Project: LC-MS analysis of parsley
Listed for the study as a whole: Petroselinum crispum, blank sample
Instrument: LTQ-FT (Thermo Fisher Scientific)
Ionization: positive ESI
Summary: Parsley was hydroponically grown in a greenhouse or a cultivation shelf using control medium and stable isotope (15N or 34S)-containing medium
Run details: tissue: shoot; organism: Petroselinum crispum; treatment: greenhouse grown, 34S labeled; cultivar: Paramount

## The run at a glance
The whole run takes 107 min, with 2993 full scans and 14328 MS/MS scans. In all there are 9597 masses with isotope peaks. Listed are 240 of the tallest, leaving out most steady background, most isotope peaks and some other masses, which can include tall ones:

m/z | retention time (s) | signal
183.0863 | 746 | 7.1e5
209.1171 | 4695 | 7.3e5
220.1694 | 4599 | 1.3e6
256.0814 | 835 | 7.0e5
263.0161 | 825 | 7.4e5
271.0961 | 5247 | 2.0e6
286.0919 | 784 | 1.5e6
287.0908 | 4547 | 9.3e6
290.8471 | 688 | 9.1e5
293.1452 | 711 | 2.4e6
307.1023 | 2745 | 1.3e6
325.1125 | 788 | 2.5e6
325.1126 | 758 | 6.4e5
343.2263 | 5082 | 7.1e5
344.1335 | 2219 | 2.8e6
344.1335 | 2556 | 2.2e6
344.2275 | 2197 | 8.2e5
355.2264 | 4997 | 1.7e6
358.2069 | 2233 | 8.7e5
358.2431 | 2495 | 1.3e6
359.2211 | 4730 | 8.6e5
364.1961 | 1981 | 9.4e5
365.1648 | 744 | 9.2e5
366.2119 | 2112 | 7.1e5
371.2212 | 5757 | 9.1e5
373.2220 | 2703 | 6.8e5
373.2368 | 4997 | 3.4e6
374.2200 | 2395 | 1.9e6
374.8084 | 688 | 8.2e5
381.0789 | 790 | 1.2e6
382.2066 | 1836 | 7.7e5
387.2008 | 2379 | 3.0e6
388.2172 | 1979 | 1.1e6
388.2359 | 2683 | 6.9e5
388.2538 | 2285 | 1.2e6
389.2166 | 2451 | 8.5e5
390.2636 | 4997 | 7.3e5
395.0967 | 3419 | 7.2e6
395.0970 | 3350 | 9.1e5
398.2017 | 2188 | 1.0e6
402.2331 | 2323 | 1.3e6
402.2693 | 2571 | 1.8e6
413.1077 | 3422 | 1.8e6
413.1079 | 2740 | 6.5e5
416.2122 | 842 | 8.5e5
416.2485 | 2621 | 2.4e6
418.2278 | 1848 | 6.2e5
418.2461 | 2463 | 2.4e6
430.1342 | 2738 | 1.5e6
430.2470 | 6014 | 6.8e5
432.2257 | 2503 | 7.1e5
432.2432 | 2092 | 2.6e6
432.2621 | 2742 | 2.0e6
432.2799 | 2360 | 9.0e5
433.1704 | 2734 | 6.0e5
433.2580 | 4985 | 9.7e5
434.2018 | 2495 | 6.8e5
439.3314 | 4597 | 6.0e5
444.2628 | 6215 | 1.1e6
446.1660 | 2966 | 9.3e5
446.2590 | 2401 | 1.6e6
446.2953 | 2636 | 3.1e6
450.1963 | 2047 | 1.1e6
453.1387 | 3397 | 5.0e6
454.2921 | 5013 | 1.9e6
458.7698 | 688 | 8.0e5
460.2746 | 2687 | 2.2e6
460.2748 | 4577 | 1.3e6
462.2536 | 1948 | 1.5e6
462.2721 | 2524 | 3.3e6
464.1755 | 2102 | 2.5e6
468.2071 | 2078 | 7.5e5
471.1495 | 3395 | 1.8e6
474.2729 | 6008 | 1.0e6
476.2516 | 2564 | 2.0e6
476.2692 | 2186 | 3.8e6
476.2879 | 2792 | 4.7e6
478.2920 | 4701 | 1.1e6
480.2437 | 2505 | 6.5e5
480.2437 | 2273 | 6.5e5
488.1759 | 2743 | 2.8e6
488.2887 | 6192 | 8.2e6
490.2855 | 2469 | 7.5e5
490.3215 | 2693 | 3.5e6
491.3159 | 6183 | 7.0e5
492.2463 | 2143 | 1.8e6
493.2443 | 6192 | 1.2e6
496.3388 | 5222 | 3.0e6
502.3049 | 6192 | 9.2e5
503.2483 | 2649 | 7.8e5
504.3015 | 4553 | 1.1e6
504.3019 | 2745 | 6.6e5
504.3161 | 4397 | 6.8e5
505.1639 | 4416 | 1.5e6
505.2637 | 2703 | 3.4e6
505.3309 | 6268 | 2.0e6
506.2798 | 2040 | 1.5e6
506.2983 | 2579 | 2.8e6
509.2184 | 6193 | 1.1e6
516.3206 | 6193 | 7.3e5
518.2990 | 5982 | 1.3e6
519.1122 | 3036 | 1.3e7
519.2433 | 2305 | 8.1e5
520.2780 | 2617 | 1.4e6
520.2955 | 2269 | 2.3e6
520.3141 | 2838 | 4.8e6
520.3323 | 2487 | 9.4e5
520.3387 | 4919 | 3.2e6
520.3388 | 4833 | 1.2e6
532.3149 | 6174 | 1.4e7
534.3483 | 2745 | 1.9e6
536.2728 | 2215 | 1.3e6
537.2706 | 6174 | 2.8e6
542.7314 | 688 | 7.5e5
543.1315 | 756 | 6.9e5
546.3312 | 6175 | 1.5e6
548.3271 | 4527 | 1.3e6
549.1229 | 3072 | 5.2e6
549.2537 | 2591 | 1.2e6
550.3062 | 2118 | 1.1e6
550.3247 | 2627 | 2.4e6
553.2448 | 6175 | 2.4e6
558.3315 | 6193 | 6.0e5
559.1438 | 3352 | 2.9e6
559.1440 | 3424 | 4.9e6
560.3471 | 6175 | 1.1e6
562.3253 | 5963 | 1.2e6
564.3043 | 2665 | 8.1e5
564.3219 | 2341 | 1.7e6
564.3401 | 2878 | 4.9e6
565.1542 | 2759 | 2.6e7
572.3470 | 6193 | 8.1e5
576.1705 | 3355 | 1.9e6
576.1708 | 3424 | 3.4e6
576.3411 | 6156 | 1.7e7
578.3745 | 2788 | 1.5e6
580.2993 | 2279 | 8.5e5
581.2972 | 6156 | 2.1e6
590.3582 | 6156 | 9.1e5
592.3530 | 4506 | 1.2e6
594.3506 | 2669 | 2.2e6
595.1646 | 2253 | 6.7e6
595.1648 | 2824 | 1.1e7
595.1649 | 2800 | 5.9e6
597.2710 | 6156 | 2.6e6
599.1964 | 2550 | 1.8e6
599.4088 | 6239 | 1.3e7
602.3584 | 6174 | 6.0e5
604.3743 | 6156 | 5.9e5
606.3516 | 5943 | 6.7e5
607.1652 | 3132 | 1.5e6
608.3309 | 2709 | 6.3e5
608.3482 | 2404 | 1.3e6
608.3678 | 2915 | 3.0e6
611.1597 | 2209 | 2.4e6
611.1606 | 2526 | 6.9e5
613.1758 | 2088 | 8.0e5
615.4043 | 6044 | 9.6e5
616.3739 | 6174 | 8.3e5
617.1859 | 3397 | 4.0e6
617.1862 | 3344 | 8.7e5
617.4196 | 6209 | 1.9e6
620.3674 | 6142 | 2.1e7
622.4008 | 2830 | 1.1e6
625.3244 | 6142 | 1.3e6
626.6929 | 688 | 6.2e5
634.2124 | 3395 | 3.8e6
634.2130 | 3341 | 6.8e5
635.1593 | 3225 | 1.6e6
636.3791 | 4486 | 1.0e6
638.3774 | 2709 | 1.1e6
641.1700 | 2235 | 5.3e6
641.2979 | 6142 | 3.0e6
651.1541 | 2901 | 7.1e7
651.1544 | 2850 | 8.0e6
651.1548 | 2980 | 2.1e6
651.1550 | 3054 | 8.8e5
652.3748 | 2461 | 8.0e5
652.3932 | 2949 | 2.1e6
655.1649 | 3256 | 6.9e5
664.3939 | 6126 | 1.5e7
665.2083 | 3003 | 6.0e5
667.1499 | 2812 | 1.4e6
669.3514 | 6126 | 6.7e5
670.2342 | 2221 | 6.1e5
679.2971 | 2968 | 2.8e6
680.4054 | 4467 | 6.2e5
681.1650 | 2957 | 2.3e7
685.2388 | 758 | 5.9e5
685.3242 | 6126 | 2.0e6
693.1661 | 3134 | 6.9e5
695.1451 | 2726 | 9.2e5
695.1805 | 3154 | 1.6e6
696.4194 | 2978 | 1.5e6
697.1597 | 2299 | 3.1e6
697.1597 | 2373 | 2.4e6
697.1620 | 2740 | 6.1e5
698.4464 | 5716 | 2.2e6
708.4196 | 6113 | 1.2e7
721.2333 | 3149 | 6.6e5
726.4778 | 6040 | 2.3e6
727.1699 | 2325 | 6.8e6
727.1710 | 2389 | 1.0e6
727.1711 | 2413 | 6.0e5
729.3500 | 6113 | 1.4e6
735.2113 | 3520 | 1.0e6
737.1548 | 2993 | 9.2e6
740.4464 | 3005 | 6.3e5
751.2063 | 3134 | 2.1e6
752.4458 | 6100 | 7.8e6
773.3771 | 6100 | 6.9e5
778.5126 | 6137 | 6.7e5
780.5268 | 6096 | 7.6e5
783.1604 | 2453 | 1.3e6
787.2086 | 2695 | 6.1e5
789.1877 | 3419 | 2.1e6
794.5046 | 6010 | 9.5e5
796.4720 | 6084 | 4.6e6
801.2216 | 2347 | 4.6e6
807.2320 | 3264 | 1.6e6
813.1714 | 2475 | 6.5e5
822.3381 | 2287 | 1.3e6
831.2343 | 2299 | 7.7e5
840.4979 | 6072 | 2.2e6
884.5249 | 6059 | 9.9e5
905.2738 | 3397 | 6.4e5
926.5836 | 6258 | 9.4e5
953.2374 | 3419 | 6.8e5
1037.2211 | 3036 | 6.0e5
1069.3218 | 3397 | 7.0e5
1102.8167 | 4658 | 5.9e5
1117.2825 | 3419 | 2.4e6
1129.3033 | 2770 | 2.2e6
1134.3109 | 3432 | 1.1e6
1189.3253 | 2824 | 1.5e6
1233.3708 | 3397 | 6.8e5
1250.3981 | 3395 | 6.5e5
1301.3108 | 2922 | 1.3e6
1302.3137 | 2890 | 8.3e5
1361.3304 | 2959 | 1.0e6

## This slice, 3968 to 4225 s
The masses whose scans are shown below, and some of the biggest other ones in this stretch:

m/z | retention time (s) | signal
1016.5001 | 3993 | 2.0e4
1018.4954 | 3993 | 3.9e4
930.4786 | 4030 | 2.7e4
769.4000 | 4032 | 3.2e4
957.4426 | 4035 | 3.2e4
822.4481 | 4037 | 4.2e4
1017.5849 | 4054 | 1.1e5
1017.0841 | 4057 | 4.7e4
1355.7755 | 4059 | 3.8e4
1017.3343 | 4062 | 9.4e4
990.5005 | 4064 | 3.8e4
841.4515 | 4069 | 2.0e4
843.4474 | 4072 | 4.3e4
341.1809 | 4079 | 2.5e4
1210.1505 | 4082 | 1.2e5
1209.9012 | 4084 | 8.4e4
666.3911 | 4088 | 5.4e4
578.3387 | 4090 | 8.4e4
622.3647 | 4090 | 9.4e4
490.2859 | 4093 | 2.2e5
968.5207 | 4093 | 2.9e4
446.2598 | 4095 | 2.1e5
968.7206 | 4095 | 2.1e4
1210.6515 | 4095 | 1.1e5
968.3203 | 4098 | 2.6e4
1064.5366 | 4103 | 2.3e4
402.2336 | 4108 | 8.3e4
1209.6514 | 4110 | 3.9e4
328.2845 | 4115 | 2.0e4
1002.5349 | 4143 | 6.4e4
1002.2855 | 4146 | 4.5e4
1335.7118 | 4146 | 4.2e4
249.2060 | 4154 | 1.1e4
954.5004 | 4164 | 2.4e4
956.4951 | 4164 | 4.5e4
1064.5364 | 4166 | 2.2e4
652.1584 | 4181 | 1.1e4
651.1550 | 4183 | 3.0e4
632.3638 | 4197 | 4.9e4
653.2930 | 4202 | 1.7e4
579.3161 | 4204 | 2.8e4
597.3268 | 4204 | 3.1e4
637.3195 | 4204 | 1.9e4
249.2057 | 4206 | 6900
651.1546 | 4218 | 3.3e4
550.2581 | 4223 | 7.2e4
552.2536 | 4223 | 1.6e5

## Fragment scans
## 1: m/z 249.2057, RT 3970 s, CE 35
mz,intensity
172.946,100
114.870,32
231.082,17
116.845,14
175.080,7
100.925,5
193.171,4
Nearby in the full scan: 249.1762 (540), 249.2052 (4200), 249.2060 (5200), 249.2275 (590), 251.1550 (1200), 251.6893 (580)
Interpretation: Ion formula C13H29O4+; adduct and structure open. A better scan would help confirm this. Much of the strong signal is not assigned to this ion. The spectrum may be mixed.

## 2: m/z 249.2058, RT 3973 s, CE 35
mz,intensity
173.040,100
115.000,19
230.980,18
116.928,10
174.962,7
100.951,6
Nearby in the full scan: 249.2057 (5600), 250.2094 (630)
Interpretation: Ion formula C13H29O4+; adduct and structure open. A better scan would help confirm this. Much of the strong signal is not assigned to this ion.

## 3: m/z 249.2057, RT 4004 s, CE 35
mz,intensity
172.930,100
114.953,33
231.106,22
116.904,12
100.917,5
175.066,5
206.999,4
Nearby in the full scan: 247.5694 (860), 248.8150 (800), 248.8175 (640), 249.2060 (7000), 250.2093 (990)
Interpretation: Ion formula C13H29O4+; adduct and structure open. A better scan would help confirm this. Much of the strong signal is not assigned to this ion.

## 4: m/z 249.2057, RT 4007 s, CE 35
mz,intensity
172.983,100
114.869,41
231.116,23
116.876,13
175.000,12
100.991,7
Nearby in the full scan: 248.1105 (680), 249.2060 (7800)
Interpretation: Ion formula C13H29O4+; adduct and structure open. A better scan would help confirm this. Much of the strong signal is not assigned to this ion.

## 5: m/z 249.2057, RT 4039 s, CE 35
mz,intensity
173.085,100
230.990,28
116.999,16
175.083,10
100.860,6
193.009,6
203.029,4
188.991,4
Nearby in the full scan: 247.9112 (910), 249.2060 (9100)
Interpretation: Ion formula C13H29O4+; adduct and structure open. A better scan would help confirm this. Much of the strong signal is not assigned to this ion.

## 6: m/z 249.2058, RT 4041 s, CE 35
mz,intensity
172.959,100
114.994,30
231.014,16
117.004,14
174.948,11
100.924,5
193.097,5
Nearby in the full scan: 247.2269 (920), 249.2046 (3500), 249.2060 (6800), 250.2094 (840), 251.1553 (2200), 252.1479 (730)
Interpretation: Ion formula C13H29O4+; adduct and structure open. A better scan would help confirm this. Much of the strong signal is not assigned to this ion.

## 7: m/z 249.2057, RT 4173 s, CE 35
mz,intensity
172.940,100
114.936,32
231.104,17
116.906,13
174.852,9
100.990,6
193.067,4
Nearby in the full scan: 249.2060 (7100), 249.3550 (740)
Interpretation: Ion formula C13H29O4+; adduct and structure open. A better scan would help confirm this. Much of the strong signal is not assigned to this ion.

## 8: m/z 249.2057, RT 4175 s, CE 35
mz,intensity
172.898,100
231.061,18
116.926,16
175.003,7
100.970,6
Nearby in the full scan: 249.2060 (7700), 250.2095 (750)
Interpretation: Ion formula C13H29O4+; adduct and structure open. A better scan would help confirm this. Much of the strong signal is not assigned to this ion.

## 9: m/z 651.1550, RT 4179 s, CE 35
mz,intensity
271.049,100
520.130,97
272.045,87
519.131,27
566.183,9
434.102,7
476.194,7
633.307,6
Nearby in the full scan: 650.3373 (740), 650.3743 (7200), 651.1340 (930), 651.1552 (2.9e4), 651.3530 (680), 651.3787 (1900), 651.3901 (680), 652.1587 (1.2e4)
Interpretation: Ion formula C29H31O17+; adduct and structure open. A better scan would help confirm this. Much of the strong signal is not assigned to this ion.

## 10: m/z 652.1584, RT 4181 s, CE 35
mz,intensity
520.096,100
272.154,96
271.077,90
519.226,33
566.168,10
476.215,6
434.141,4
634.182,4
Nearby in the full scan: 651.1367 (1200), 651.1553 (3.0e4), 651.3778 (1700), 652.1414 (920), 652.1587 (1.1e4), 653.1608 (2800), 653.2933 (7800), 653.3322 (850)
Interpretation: Best ion formula, uncertain: C29H31O17+. The selected precursor is its M+1 isotope peak.

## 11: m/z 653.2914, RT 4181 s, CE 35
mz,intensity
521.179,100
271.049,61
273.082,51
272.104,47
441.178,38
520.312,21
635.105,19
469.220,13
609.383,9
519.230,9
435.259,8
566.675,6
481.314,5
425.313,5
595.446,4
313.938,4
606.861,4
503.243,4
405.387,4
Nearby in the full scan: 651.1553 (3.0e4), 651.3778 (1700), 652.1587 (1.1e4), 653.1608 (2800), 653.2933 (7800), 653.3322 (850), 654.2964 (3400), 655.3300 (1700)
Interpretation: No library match. Candidate ion formulas, none certain: C31H45N2O13+, score 0.32.

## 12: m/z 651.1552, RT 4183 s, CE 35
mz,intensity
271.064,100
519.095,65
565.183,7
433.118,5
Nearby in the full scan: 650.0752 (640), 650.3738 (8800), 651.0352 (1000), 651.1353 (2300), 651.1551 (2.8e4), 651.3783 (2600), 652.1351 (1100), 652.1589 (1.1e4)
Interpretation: Ion formula C29H31O17+; adduct and structure open. A better scan would help confirm this.

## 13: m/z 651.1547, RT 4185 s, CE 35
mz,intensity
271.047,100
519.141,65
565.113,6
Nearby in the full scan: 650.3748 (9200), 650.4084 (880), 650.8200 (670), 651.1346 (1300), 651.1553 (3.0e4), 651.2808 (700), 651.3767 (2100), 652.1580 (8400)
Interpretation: Ion formula C29H31O17+; adduct and structure open. A better scan would help confirm this.

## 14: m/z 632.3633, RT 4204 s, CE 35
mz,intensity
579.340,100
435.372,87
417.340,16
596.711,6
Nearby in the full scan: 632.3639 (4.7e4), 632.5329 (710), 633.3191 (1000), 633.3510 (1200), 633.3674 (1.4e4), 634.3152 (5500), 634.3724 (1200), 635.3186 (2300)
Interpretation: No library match. Candidate ion formulas, none certain: C31H54NO12+, score 0.61.

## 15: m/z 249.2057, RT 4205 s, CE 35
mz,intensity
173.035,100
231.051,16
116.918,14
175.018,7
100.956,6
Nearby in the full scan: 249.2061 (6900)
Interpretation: Ion formula C13H29O4+; adduct and structure open. A better scan would help confirm this. Much of the strong signal is not assigned to this ion.

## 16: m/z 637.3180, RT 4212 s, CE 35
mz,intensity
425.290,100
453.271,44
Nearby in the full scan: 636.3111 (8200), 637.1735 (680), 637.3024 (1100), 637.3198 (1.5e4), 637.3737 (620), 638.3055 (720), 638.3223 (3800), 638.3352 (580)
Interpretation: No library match. Candidate ion formulas, none certain: C27H50N4O11P+, score 0.27.

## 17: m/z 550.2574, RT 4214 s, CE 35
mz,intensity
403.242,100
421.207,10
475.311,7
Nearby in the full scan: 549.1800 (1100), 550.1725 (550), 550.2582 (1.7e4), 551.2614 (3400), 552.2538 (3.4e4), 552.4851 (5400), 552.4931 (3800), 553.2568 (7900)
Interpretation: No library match. Candidate ion formulas, none certain: C27H40N3O7S+, score 0.11.

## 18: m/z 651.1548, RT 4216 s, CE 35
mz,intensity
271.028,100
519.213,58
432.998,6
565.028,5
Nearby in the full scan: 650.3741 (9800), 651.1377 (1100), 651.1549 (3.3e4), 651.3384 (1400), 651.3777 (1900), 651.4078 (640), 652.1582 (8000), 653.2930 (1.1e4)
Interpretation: Ion formula C29H31O17+; adduct and structure open. A better scan would help confirm this.

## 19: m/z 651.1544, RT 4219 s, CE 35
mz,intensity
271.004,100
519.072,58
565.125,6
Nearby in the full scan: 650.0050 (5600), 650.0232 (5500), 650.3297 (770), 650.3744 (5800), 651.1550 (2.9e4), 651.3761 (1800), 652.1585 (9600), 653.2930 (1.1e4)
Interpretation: Ion formula C29H31O17+; adduct and structure open. A better scan would help confirm this. Estimated probability 0.98.

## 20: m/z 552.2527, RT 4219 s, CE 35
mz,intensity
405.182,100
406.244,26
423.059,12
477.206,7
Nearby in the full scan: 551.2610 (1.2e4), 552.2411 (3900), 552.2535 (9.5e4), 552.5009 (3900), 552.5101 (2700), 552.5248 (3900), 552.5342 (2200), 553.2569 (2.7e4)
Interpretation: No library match. Candidate ion formulas, none certain: C30H38N3O5S+, score 0.11.

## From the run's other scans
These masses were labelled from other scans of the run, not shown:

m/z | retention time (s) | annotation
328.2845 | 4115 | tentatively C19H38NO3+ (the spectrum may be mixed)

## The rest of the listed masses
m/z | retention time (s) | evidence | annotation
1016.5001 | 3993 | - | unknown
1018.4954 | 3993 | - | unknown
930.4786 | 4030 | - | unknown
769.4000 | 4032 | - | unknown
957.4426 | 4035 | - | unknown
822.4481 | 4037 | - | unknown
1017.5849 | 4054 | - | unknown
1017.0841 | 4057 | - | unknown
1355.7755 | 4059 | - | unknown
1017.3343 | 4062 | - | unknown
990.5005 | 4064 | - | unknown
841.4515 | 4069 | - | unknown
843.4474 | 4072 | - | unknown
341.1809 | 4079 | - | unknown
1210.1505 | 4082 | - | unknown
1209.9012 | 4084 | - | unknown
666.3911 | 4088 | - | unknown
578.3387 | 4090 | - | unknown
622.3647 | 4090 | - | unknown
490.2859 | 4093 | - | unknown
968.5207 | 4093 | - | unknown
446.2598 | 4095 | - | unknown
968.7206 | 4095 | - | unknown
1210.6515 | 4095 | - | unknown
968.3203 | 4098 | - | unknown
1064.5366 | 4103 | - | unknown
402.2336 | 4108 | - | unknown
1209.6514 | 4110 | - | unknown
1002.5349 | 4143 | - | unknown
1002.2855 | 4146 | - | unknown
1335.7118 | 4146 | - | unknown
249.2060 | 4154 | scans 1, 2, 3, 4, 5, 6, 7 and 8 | probably C13H29O4+ (the spectrum may be mixed)
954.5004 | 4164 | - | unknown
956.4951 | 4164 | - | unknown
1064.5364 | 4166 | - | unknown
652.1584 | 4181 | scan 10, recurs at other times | perhaps an isotope peak of C29H31O17+ (perhaps background, or a peak's tail)
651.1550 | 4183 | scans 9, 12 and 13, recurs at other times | probably C29H31O17+ (the spectrum may be mixed) (perhaps background, or a peak's tail)
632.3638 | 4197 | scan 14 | unknown
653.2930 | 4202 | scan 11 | unknown
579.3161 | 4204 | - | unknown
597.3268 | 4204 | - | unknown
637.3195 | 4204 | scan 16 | unknown
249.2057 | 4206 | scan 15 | probably C13H29O4+ (the spectrum may be mixed)
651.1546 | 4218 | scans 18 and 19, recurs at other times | probably C29H31O17+ (perhaps background, or a peak's tail)
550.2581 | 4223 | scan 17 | unknown
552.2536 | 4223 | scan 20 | unknown